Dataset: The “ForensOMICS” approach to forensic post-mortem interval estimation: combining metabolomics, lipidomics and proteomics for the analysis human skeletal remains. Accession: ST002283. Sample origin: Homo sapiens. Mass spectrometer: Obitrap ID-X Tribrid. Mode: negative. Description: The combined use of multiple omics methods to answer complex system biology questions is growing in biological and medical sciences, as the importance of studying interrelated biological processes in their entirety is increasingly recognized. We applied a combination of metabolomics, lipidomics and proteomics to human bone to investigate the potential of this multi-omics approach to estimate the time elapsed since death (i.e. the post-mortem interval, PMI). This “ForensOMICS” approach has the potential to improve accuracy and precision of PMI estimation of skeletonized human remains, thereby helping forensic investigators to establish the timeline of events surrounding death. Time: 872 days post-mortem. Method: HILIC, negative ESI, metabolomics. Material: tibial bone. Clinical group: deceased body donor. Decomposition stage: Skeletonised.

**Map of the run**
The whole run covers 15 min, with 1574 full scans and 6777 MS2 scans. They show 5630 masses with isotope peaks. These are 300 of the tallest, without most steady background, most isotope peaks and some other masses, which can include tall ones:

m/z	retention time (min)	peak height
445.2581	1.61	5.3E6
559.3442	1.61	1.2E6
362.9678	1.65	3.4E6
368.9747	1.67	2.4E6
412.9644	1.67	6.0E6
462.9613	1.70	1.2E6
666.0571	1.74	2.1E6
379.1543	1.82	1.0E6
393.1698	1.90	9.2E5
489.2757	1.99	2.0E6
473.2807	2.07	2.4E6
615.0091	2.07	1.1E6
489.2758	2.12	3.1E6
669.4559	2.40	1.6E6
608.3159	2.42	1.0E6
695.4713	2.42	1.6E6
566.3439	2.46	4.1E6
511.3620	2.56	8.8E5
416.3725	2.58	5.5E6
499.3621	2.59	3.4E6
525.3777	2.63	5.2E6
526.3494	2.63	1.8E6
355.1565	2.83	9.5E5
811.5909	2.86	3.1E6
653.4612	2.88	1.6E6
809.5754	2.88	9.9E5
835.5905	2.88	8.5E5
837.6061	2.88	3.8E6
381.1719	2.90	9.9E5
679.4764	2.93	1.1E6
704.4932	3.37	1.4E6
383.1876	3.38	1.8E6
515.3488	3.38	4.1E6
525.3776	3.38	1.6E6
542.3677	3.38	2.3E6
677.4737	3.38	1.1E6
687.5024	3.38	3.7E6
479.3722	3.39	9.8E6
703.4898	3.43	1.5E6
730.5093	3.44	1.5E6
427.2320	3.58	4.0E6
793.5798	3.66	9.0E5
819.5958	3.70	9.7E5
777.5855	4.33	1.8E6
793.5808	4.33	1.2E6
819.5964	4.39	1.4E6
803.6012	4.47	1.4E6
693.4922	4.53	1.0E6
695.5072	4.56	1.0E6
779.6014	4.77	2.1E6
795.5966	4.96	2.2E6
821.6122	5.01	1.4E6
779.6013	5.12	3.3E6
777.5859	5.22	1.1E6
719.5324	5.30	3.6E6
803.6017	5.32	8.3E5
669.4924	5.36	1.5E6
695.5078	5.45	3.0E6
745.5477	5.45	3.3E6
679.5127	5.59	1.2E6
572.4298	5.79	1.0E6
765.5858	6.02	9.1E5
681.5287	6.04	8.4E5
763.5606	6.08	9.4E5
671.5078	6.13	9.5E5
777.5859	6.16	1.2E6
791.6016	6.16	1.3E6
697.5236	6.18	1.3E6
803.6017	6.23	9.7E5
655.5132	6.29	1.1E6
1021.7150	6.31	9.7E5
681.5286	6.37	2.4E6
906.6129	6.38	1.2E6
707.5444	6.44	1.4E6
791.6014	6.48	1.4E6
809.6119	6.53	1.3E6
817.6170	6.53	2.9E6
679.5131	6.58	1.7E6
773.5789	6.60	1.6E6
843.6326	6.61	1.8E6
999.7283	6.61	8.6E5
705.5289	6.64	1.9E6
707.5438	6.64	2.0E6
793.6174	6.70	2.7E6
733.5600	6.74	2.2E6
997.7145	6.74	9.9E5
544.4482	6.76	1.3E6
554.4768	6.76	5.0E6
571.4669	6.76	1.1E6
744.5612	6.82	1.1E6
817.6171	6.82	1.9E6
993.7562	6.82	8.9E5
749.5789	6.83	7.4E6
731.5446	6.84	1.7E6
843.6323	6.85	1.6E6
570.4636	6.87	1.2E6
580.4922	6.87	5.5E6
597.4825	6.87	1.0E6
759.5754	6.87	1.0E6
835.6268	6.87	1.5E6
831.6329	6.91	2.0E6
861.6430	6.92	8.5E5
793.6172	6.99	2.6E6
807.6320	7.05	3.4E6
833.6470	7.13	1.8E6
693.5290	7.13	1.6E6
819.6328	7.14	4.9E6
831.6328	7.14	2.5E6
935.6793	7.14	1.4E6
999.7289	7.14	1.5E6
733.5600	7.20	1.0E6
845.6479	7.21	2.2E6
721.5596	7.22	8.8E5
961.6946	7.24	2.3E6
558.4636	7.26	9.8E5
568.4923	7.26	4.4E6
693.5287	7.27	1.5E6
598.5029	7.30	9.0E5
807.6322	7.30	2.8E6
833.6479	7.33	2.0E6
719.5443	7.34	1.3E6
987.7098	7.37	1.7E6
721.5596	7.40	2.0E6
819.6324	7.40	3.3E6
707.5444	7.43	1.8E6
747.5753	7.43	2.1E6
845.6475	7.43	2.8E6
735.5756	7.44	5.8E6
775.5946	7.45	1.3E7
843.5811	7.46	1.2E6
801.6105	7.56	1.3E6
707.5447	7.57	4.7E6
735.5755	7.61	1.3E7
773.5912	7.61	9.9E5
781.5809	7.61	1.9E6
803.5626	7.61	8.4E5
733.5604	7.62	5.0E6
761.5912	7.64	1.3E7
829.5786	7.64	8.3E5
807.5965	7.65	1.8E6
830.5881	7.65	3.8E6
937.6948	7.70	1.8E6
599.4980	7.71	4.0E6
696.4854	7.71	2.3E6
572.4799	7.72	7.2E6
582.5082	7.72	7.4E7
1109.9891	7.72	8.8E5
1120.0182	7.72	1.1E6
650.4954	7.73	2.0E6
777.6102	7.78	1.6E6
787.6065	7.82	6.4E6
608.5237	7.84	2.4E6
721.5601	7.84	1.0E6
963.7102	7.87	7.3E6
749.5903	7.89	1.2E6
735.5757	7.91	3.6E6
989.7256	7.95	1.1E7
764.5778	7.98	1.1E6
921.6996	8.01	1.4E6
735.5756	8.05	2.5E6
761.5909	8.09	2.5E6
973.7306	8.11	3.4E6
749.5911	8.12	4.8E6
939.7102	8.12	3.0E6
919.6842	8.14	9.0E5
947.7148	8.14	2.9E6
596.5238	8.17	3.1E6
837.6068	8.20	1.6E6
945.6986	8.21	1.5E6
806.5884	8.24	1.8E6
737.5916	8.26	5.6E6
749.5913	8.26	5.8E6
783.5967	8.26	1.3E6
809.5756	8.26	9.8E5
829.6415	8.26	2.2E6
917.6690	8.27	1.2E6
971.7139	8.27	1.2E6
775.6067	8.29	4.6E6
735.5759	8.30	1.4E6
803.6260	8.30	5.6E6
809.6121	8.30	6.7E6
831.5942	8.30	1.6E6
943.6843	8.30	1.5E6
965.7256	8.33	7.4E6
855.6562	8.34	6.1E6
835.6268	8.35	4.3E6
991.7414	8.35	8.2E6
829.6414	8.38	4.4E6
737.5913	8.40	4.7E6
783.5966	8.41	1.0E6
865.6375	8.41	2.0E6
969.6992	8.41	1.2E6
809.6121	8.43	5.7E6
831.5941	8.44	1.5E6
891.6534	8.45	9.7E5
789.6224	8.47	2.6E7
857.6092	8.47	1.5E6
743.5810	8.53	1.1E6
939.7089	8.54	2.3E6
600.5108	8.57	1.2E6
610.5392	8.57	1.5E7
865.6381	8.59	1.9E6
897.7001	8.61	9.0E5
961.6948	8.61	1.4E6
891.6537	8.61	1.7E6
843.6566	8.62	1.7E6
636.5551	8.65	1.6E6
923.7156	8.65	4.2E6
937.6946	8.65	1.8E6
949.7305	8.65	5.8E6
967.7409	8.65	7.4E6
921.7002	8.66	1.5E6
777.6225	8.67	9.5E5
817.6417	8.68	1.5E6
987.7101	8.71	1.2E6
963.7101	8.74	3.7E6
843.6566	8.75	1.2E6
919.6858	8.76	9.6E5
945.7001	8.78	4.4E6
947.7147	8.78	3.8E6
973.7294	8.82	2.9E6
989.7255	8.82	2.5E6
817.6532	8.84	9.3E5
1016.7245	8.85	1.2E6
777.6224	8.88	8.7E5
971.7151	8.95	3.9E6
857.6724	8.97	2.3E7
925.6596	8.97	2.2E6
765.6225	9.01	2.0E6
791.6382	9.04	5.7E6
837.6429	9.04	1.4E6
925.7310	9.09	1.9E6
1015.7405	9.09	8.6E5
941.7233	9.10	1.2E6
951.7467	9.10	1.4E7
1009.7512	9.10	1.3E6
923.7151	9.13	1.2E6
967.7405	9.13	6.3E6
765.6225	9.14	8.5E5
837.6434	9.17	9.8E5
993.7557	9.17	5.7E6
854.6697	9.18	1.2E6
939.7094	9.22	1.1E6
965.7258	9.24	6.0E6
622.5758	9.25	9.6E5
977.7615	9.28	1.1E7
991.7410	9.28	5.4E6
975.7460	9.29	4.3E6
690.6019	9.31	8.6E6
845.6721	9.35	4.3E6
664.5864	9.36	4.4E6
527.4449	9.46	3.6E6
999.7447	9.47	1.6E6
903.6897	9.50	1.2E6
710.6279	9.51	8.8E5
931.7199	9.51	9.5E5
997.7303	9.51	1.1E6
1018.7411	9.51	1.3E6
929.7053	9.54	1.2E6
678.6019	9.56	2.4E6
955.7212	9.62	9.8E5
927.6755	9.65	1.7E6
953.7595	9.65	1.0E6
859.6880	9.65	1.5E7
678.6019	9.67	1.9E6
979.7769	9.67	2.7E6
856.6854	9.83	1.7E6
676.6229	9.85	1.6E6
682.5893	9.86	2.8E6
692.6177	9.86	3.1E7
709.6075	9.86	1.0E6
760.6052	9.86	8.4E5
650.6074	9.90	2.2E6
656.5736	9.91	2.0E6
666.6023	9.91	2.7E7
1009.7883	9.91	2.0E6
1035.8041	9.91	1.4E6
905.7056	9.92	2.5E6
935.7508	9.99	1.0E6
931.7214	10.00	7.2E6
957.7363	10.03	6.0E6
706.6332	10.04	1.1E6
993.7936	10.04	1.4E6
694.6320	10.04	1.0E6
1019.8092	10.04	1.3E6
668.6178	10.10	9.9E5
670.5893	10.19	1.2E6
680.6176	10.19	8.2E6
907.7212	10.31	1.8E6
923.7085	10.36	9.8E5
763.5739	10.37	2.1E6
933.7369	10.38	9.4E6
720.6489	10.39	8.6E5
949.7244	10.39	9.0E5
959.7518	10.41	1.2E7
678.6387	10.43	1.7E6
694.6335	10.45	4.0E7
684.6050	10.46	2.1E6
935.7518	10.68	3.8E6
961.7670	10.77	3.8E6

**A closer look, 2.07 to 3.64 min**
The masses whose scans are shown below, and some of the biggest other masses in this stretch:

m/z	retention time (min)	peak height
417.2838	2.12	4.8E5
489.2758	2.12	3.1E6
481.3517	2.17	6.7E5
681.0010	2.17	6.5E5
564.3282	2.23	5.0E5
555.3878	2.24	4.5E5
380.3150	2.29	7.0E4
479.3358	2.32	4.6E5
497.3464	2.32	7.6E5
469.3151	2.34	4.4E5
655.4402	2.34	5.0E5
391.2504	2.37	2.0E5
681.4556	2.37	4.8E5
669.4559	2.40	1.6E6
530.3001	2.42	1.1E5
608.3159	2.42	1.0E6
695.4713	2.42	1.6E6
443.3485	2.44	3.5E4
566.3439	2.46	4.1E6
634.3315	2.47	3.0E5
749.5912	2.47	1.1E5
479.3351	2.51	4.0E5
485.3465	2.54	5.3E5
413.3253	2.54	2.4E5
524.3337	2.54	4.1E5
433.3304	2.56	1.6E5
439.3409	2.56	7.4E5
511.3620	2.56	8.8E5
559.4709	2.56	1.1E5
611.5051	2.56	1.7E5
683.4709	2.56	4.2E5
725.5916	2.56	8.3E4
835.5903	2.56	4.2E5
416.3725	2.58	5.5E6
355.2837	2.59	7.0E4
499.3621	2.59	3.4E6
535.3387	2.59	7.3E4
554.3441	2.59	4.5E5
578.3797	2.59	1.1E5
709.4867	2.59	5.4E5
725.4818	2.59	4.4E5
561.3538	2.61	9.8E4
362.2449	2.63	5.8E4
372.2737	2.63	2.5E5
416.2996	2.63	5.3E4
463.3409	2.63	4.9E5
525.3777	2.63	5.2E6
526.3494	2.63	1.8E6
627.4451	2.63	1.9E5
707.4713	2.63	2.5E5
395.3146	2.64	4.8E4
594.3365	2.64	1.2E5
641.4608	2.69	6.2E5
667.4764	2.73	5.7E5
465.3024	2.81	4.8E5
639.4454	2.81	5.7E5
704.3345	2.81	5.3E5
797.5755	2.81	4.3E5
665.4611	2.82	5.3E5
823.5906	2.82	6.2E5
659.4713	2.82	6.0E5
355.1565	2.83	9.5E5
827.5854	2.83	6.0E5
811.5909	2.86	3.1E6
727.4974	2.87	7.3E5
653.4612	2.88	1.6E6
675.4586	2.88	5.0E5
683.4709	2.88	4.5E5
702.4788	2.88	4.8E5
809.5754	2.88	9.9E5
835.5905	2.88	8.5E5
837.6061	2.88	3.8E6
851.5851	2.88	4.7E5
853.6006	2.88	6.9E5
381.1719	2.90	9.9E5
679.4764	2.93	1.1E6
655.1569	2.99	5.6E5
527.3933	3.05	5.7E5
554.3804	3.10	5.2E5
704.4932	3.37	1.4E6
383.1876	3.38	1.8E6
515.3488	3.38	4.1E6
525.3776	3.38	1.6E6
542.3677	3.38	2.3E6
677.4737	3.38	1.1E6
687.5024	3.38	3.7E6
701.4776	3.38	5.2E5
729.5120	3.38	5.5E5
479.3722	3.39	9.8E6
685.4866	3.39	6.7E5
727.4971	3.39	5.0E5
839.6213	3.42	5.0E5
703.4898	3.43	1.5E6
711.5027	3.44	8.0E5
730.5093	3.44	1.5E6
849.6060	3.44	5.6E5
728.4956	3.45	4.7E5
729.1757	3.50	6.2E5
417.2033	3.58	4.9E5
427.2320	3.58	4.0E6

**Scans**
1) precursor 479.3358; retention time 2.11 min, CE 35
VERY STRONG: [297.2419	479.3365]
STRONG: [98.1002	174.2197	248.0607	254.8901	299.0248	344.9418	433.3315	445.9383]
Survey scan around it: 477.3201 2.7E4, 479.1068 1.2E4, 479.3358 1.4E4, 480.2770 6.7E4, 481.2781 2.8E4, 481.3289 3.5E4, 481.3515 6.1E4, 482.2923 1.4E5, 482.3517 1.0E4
Composition C28H47O6-; not identified further. This scan alone may not settle the call.

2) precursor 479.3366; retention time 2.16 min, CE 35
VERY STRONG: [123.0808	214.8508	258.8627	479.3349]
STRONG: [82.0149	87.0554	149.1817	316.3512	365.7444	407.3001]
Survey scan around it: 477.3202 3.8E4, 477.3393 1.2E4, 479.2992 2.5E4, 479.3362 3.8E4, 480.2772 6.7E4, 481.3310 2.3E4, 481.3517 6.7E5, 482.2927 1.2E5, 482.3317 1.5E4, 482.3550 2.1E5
Composition C28H47O6-; not identified further. This scan alone may not settle the call. Much of the strong signal is not assigned to this ion.

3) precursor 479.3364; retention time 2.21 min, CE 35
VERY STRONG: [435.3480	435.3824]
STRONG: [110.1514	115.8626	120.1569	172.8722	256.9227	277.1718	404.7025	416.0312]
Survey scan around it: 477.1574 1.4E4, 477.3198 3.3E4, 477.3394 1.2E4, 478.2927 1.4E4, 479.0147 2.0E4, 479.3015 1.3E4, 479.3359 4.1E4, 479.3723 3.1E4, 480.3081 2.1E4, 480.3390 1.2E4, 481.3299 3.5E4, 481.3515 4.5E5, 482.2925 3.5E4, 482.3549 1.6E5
Composition C28H47O6-; not identified further. Another ion of the same compound would help confirm this. Much of the strong signal is not assigned to this ion. The spectrum may be mixed.

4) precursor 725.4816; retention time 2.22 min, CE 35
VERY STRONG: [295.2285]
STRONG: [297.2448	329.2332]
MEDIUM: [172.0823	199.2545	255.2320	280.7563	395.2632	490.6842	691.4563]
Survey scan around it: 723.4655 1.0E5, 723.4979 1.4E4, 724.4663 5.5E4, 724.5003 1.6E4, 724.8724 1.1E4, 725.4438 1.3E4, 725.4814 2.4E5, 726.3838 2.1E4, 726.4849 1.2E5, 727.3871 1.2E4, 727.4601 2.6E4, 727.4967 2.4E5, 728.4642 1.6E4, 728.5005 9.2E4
Best ion formula, uncertain: C38H68F3O9-. Another ion of the same compound would help confirm this. (p = 0.72).
Assigned peaks:
m/z 691.4563 C37H65F2O9-
m/z 329.2332 C18H33O5-
m/z 297.2448 C18H33O3-
m/z 255.2320 C16H31O2-

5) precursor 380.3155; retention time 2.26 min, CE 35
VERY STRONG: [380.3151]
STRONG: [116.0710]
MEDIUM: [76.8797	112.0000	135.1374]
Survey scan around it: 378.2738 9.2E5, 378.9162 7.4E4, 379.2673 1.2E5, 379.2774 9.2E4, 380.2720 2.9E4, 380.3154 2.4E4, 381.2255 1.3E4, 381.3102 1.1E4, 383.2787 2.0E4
Best ion formula, uncertain: C23H42NO3-. The spectrum may be mixed.

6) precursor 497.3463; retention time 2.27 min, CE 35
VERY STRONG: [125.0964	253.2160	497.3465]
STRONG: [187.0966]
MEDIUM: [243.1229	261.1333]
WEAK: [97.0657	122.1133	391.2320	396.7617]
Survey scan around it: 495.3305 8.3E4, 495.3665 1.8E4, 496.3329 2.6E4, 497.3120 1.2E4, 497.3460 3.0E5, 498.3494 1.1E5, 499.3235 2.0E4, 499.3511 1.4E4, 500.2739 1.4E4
Best ion formula, uncertain: C28H49O7-.
Assigned peaks:
m/z 497.3465 C28H49O7- precursor
m/z 261.1333 C12H21O6-
m/z 253.2160 C16H29O2-
m/z 243.1229 C12H19O5-
m/z 187.0966 C9H15O4-
m/z 125.0964 C8H13O-
m/z 97.0657 C6H9O-

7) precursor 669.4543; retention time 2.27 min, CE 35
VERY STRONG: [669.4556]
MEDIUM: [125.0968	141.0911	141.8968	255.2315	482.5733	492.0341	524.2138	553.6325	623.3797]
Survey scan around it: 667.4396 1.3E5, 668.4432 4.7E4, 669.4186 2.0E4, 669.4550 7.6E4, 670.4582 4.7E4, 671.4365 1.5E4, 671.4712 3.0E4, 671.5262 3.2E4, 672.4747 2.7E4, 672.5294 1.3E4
Composition C37H65O10-; not identified further. This scan alone may not settle the call.

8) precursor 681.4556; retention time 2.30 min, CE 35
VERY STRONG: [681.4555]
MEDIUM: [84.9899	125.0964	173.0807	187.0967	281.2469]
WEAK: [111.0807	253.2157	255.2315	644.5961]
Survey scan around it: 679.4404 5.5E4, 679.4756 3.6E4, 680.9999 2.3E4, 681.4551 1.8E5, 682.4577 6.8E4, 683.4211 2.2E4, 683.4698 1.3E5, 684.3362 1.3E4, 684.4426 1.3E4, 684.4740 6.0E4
Best ion formula, uncertain: C38H65O10-.
Assigned peaks:
m/z 681.4555 C38H65O10- precursor
m/z 281.2469 C18H33O2-
m/z 255.2315 C16H31O2-
m/z 253.2157 C16H29O2-
m/z 187.0967 C9H15O4-
m/z 173.0807 C8H13O4-
m/z 125.0964 C8H13O-
m/z 111.0807 C7H11O-

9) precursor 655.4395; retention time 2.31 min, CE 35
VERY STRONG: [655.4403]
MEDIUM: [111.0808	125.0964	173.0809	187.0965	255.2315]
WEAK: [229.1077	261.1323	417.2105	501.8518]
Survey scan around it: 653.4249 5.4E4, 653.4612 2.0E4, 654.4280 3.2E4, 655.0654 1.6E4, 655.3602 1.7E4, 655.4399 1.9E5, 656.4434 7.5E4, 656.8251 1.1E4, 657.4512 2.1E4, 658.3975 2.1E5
Best ion formula, uncertain: C36H63O10-.
Assigned peaks:
m/z 655.4403 C36H63O10- precursor
m/z 417.2105 C20H33O9-
m/z 261.1323 C12H21O6-
m/z 255.2315 C16H31O2-
m/z 229.1077 C11H17O5-
m/z 187.0965 C9H15O4-
m/z 173.0809 C8H13O4-
m/z 125.0964 C8H13O-
m/z 111.0808 C7H11O-

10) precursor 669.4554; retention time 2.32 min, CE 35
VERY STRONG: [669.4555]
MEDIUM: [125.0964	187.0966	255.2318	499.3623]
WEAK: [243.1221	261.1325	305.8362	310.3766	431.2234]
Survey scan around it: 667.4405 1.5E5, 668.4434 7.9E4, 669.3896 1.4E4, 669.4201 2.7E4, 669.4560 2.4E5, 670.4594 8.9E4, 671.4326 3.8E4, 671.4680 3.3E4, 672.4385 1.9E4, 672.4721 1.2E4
Best ion formula, uncertain: C37H65O10-.
Assigned peaks:
m/z 669.4555 C37H65O10- precursor
m/z 499.3623 C28H51O7-
m/z 431.2234 C21H35O9-
m/z 261.1325 C12H21O6-
m/z 255.2318 C16H31O2-
m/z 243.1221 C12H19O5-
m/z 187.0966 C9H15O4-
m/z 125.0964 C8H13O-

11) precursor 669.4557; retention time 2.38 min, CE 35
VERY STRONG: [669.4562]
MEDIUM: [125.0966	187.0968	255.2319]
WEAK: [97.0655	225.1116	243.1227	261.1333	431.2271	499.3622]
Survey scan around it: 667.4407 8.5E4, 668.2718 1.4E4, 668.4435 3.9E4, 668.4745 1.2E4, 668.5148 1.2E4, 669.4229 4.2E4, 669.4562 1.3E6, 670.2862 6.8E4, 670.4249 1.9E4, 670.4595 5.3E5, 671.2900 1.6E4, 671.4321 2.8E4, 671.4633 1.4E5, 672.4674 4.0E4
Best ion formula, uncertain: C37H65O10-.
Assigned peaks:
m/z 669.4562 C37H65O10- precursor
m/z 499.3622 C28H51O7-
m/z 431.2271 C21H35O9-
m/z 261.1333 C12H21O6-
m/z 255.2319 C16H31O2-
m/z 243.1227 C12H19O5-
m/z 225.1116 C12H17O4-
m/z 187.0968 C9H15O4-
m/z 125.0966 C8H13O-
m/z 97.0655 C6H9O-

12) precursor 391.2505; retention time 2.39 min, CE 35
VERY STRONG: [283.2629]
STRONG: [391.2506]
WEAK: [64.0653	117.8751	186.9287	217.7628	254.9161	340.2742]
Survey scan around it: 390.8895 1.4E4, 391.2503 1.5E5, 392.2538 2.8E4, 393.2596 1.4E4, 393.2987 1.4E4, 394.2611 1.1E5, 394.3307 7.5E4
Likely formula C20H40O5S ([M-H]-, ion C20H39O5S-). (p = 0.73).
Assigned peaks:
m/z 391.2506 C20H39O5S- precursor
m/z 283.2629 C18H35O2-
Ranked candidates for C20H40O5S [M-H]-:
2-octadecanoyloxyethanesulfonic acid, CCCCCCCCCCCCCCCCCC(=O)OCCS(=O)(=O)O (31%)
other (69%)

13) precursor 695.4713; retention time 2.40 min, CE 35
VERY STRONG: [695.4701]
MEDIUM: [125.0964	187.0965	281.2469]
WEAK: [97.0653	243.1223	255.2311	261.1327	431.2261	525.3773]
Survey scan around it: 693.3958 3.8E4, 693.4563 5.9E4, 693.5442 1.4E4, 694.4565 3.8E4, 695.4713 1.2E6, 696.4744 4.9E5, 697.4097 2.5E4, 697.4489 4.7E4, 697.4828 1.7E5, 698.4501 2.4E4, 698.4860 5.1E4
Best ion formula, uncertain: C39H67O10-.
Assigned peaks:
m/z 695.4701 C39H67O10- precursor
m/z 525.3773 C30H53O7-
m/z 431.2261 C21H35O9-
m/z 281.2469 C18H33O2-
m/z 261.1327 C12H21O6-
m/z 255.2311 C16H31O2-
m/z 243.1223 C12H19O5-
m/z 187.0965 C9H15O4-
m/z 125.0964 C8H13O-
m/z 97.0653 C6H9O-

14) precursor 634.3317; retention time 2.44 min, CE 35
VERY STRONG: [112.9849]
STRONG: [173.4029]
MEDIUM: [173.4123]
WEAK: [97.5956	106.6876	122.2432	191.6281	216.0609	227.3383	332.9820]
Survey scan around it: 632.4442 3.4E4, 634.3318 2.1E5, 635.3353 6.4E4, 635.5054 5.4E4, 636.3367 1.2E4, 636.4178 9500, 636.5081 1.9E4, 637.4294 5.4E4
Composition C28H54NNaO11P-; not identified further. Another ion of the same compound would help confirm this. (p = 0.98).
Assigned peaks:
m/z 112.9849 C2H2NaO4-

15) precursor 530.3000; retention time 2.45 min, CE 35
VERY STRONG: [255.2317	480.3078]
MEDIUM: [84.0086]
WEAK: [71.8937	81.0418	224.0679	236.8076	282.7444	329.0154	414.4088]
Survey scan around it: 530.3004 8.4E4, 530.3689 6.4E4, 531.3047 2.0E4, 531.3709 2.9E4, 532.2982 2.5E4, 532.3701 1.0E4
Likely the lipid LPC 16:0 (C24H50NO7P, [M+Cl]-). (p = 0.81).
Assigned peaks:
m/z 255.2317 C16H31O2-
m/z 84.0086 C3H2NO2-

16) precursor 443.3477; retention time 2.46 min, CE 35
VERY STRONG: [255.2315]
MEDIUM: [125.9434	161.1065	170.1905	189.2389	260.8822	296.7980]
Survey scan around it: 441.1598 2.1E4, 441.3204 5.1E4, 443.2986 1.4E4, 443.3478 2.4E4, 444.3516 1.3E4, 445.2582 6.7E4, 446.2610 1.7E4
Formula candidates: C24H47N2O5- 0.25.

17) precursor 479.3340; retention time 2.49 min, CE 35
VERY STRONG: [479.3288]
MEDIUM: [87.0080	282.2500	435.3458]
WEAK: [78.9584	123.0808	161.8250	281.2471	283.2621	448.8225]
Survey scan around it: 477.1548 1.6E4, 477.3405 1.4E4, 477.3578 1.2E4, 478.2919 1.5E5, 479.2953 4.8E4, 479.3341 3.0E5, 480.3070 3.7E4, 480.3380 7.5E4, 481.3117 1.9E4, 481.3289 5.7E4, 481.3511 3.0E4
Mass differences fit CO2 to 435.3458.

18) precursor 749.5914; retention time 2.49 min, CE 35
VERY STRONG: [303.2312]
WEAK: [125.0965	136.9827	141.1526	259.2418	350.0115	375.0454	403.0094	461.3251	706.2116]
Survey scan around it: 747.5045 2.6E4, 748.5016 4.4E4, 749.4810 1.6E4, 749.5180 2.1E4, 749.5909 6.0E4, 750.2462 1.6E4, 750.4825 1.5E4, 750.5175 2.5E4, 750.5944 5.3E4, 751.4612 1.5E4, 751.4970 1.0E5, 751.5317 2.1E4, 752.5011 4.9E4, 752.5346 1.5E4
Formula candidates: C40H81N2O10- 0.10.

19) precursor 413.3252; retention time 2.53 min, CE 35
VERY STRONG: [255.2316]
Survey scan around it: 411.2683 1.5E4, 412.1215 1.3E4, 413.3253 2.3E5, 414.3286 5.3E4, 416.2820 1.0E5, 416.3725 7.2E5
Best ion formula, uncertain: C24H45O5-. (p = 0.65).
Assigned peaks:
m/z 255.2316 C16H31O2-

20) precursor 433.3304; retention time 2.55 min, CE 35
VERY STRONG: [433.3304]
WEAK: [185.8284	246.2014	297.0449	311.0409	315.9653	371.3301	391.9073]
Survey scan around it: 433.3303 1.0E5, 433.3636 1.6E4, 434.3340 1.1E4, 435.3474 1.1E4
Composition C27H45O4-; not identified further. This scan alone may not settle the call.

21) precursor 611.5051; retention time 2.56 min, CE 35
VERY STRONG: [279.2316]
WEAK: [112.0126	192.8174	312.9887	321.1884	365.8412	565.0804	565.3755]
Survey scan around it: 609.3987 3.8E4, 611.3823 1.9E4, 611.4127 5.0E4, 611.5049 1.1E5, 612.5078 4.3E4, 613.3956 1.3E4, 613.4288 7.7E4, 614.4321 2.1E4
Best ion formula, uncertain: C40H67O4-. (p = 0.65).
Assigned peaks:
m/z 279.2316 C18H31O2-

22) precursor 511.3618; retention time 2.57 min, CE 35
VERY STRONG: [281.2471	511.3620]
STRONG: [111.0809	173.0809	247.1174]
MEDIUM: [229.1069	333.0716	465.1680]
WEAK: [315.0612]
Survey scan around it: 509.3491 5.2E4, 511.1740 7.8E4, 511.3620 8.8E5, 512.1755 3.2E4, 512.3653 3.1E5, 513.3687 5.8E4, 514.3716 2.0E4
Best ion formula, uncertain: C29H51O7-.
Assigned peaks:
m/z 511.3620 C29H51O7- precursor
m/z 281.2471 C18H33O2-
m/z 247.1174 C11H19O6-
m/z 229.1069 C11H17O5-
m/z 173.0809 C8H13O4-
m/z 111.0809 C7H11O-

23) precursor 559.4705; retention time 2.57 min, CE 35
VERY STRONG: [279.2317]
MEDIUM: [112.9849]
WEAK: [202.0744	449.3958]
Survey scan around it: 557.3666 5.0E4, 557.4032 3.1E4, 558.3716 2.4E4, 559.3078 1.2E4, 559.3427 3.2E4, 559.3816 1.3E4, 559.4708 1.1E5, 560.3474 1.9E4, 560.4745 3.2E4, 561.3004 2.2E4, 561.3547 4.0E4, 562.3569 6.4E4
Composition C36H63O4-; not identified further. This scan alone may not settle the call. (p = 0.97).
Assigned peaks:
m/z 449.3958 C29H53O3-
m/z 279.2317 C18H31O2-

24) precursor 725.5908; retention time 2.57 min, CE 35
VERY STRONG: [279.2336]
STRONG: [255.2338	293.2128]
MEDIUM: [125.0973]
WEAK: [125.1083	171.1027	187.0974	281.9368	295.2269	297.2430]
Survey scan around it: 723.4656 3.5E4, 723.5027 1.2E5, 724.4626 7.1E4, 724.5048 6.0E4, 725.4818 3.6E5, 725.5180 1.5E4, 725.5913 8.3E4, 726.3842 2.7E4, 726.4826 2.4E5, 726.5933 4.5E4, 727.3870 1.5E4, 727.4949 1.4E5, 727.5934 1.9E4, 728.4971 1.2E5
Formula candidates: C43H81O8- 0.71. If C43H81O8-: assigned product ions: 297.2430 C18H33O3-, 295.2269 C18H31O3-, 293.2128 C18H29O3-, 279.2336 C18H31O2-, 255.2338 C16H31O2-, 187.0974 C9H15O4-, 171.1027 C9H15O3-, 125.0973 C8H13O-. The spectrum may be mixed.

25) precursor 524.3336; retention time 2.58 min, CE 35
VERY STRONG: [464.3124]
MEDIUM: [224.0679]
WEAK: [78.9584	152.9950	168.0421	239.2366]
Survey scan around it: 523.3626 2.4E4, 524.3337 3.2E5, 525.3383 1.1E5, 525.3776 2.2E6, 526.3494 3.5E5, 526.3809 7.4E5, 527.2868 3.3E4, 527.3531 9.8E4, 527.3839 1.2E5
Likely formula C24H50NO6P ([M+HCOO]-, ion C25H51NO8P-). (p = 0.96). Likely class: Glycerophospholipids.
Assigned peaks:
m/z 464.3124 C23H47NO6P-
m/z 239.2366 C16H31O-
m/z 224.0679 C7H15NO5P-
m/z 78.9584 O3P-

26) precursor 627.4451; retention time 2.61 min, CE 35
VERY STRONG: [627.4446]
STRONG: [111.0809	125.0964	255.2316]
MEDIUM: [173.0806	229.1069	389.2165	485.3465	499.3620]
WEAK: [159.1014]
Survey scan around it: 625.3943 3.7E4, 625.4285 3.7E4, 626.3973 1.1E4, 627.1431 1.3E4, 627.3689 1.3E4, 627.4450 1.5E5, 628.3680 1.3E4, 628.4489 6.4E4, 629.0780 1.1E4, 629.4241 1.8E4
Best ion formula, uncertain: C35H63O9-.
Assigned peaks:
m/z 627.4446 C35H63O9- precursor
m/z 499.3620 C28H51O7-
m/z 485.3465 C27H49O7-
m/z 389.2165 C19H33O8-
m/z 255.2316 C16H31O2-
m/z 229.1069 C11H17O5-
m/z 173.0806 C8H13O4-
m/z 159.1014 C8H15O3-
m/z 125.0964 C8H13O-
m/z 111.0809 C7H11O-

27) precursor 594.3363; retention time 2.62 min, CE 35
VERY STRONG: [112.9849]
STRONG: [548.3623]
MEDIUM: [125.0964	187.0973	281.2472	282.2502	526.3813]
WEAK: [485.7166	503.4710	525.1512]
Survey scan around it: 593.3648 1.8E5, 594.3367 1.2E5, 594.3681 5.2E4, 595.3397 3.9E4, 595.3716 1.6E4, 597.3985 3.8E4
Best ion formula, uncertain: C26H54NNaO10P-. Another ion of the same compound would help confirm this. (p = 0.77).
Assigned peaks:
m/z 187.0973 C9H15O4-
m/z 125.0964 C8H13O-
m/z 112.9849 C2H2NaO4-

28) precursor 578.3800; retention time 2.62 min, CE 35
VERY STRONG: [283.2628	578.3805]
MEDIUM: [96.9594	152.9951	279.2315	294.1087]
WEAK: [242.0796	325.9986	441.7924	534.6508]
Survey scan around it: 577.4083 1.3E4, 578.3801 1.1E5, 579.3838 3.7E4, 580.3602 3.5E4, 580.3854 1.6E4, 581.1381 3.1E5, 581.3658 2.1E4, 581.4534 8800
Best ion formula, uncertain: C29H57NO8P-. This scan alone may not settle the call. (p = 0.73).
Assigned peaks:
m/z 578.3805 C29H57NO8P- precursor
m/z 294.1087 C11H21NO6P-
m/z 283.2628 C18H35O2-
m/z 279.2315 C18H31O2-
m/z 152.9951 C3H6O5P-

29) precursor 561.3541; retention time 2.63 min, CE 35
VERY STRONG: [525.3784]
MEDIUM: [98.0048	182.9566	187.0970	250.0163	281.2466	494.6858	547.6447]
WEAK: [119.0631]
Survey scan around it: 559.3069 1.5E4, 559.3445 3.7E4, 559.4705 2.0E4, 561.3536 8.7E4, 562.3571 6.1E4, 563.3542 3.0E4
Best ion formula, uncertain: C30H54ClO7-.
Assigned peaks:
m/z 525.3784 C30H53O7-
m/z 281.2466 C18H33O2-
m/z 187.0970 C9H15O4-
m/z 119.0631 C6H12Cl-

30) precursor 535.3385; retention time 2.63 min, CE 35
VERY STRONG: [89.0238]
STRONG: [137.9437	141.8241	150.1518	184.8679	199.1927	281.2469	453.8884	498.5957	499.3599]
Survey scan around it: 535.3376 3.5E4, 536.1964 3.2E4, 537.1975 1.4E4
Composition C28H52ClO7-; not identified further. Another ion of the same compound would help confirm this. Much of the strong signal is not assigned to this ion.

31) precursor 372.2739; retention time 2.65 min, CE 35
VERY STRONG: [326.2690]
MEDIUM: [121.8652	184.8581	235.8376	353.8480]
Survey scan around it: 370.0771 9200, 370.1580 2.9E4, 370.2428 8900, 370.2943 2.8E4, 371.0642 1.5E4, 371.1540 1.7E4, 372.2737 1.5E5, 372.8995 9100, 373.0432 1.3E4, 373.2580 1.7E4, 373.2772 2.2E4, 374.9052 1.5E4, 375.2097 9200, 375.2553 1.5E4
Best ion formula, uncertain: C20H38NO5-. (p = 0.64).
Assigned peaks:
m/z 326.2690 C19H36NO3-

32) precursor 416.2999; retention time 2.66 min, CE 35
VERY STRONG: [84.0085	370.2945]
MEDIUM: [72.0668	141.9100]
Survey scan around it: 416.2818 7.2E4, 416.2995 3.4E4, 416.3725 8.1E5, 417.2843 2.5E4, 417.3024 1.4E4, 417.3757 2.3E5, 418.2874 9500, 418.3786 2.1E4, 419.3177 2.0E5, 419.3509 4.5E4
Best ion formula, uncertain: C22H42NO6-. (p = 0.63) The spectrum may be mixed.
Assigned peaks:
m/z 370.2945 C21H40NO4-
m/z 84.0085 C3H2NO2-

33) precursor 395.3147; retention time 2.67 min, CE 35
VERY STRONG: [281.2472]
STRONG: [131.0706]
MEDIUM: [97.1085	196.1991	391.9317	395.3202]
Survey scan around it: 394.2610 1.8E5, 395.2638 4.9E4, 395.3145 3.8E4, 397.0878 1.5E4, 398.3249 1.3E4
Likely formula C24H44O4 ([M-H]-, ion C24H43O4-). (p = 0.73) Likely class: Fatty Acyls. The spectrum may be mixed.
Assigned peaks:
m/z 281.2472 C18H33O2-
m/z 131.0706 C6H11O3-
Ranked candidates for C24H44O4 [M-H]-:
3-[(Z)-octadec-9-enoyl]oxyhexanoic acid, CCCCCCCCC=CCCCCCCCC(=O)OC(CCC)CC(=O)O (9%)
3,3-dimethyl-2-[(Z)-octadec-9-enoyl]oxybutanoic acid, CCCCCCCCC=CCCCCCCCC(=O)OC(C(=O)O)C(C)(C)C (8%)
other (83%)

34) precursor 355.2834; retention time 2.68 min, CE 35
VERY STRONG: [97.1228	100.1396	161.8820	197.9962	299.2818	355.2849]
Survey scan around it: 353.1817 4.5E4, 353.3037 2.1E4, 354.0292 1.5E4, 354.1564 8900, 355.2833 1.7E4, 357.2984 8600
Best ion formula, uncertain: C21H39O4-. This scan alone may not settle the call. Much of the strong signal is not assigned to this ion.

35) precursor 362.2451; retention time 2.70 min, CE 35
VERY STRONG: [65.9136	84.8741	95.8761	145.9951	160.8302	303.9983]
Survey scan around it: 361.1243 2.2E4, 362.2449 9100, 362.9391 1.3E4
Best ion formula, uncertain: C20H32N3O3-. Much of the strong signal is not assigned to this ion.

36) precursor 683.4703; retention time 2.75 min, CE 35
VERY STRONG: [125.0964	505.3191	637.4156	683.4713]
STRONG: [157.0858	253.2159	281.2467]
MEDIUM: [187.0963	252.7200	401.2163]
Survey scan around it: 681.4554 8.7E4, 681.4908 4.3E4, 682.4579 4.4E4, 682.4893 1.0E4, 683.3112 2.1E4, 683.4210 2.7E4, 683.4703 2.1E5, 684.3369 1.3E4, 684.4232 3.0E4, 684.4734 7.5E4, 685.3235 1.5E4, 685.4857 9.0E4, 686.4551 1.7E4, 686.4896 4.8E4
Best ion formula, uncertain: C38H67O10-. Another ion of the same compound would help confirm this. (p = 0.60).
Assigned peaks:
m/z 683.4713 C38H67O10- precursor
m/z 401.2163 C20H33O8-
m/z 281.2467 C18H33O2-
m/z 253.2159 C16H29O2-
m/z 187.0963 C9H15O4-
m/z 157.0858 C8H13O3-
m/z 125.0964 C8H13O-

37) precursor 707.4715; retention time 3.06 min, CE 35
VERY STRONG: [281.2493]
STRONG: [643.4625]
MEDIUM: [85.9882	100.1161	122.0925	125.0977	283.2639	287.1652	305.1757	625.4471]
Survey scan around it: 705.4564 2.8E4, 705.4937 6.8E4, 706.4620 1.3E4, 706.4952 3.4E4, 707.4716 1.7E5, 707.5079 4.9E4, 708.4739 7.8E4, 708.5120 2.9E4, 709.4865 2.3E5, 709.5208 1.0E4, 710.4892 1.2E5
Likely formula C36H66O6 ([M+CF3COO]-, ion C38H66F3O8-). Another ion of the same compound would help confirm this. (p = 0.72).
Assigned peaks:
m/z 643.4625 C36H64FO8-
m/z 283.2639 C18H35O2-
m/z 281.2493 C18H33O2-
m/z 125.0977 C8H13O-

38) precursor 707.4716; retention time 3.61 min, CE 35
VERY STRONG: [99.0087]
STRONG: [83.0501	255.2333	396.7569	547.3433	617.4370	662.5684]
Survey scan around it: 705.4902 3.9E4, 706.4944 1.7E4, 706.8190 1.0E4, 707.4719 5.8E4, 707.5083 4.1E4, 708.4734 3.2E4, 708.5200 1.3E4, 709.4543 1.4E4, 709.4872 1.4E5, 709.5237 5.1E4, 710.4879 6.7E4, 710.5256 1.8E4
Best ion formula, uncertain: C40H67O10-. This scan alone may not settle the call. (p = 0.83).
Assigned peaks:
m/z 617.4370 C37H61O7-
m/z 547.3433 C28H51O10-
m/z 255.2333 C16H31O2-
m/z 99.0087 C4H3O3-
m/z 83.0501 C5H7O-

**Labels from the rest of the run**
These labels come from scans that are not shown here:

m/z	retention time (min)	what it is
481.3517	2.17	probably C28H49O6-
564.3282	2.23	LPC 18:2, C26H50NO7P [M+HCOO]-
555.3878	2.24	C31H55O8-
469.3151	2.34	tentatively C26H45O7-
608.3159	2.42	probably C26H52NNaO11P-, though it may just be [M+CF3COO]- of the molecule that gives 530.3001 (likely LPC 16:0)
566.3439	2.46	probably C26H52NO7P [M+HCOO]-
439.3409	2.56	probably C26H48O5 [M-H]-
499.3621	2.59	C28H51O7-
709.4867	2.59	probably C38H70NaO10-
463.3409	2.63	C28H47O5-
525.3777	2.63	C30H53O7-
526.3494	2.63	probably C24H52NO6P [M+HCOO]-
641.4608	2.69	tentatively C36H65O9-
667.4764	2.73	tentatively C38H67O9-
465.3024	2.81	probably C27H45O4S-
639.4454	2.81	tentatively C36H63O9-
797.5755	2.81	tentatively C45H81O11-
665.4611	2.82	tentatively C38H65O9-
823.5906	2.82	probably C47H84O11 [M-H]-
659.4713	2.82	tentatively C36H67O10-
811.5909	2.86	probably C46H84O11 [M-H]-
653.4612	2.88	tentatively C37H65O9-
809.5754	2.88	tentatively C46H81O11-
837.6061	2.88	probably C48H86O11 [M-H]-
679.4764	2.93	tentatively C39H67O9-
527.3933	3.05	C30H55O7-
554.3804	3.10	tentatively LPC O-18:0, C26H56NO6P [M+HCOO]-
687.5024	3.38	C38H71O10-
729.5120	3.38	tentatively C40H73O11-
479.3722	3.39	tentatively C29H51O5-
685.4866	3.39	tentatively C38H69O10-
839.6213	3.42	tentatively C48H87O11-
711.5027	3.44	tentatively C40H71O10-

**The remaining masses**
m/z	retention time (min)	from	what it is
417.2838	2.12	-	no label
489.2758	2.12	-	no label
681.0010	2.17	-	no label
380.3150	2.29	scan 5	tentatively C23H42NO3- (the spectrum may be mixed)
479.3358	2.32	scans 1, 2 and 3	probably C28H47O6-
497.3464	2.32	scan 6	tentatively C28H49O7-
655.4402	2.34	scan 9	tentatively C36H63O10-
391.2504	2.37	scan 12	probably C20H40O5S [M-H]-
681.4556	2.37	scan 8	tentatively C38H65O10-
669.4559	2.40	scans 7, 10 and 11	probably C37H65O10-
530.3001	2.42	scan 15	likely LPC 16:0, C24H50NO7P [M+Cl]-
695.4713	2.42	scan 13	tentatively C39H67O10-
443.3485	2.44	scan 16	no label
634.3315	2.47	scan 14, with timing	probably [M+HCOO+HCOONa]- of the molecule that gives 566.3439 (C26H52NO7P)
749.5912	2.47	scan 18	no label
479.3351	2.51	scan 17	no label
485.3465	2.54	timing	probably [M+HCOO]- of the molecule that gives 439.3409 (C26H48O5)
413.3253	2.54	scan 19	tentatively C24H45O5-
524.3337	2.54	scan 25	probably C24H50NO6P [M+HCOO]-
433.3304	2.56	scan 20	probably C27H45O4-
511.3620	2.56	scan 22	tentatively C29H51O7-
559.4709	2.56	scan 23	probably C36H63O4-
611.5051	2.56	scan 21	tentatively C40H67O4-
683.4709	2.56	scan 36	tentatively C38H67O10-
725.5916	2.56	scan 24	no label
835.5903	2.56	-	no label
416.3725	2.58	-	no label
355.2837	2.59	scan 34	tentatively C21H39O4- (the spectrum may be mixed)
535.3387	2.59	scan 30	probably C28H52ClO7- (the spectrum may be mixed)
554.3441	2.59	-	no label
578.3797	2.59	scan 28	tentatively C29H57NO8P-
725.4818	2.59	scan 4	tentatively C38H68F3O9-
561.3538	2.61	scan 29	tentatively C30H54ClO7-
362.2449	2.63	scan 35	tentatively C20H32N3O3- (the spectrum may be mixed)
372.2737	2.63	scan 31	tentatively C20H38NO5-
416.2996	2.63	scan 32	tentatively C22H42NO6- (the spectrum may be mixed)
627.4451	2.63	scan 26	tentatively C35H63O9-
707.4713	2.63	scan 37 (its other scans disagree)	probably C36H66O6 [M+CF3COO]-
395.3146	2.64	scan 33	probably C24H44O4 [M-H]- (the spectrum may be mixed)
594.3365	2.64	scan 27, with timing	probably [M+HCOO+HCOONa]- of the molecule that gives 526.3494 (C24H52NO6P)
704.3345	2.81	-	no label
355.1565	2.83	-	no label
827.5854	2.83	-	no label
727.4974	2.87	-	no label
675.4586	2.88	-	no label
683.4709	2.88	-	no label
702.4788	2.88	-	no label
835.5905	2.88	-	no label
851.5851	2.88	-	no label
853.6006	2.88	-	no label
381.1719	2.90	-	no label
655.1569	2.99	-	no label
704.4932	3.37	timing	probably [M+NO3]- of the molecule that gives 687.5024 (C37H70O8)
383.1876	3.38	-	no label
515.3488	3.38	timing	probably [M+Cl]- of the molecule that gives 479.3722 (tentatively C29H52O5)
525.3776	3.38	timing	probably [M+HCOO]- of the molecule that gives 479.3722 (tentatively C29H52O5)
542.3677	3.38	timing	probably [M+NO3]- of the molecule that gives 479.3722 (tentatively C29H52O5)
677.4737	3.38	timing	probably [M+Cl]- of the molecule that gives 687.5024 (C37H70O8)
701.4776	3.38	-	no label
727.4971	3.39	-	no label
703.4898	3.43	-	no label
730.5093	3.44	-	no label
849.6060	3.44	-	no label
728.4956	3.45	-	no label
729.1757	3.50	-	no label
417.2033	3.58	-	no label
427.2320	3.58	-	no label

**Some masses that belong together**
- At 2.46 min, 2 masses probably come from one molecule, C26H52NO7P: 566.3439 [M+HCOO]- and 634.3315 [M+HCOO+HCOONa]-.
- At 2.56 min, 2 masses probably come from one molecule, C26H48O5: 439.3409 [M-H]- and 485.3465 [M+HCOO]-.
- At 2.63 min, 2 masses probably come from one molecule, C24H52NO6P: 526.3494 [M+HCOO]- and 594.3365 [M+HCOO+HCOONa]-.
- At 3.38 min, 3 masses probably come from one molecule, C37H70O8: 687.5024 [M+HCOO]-, 677.4737 [M+Cl]- and 704.4932 [M+NO3]-.
- At 3.39 min, 4 masses probably come from one molecule, C29H52O5: 479.3722 [M-H]-, 525.3776 [M+HCOO]-, 515.3488 [M+Cl]- and 542.3677 [M+NO3]-.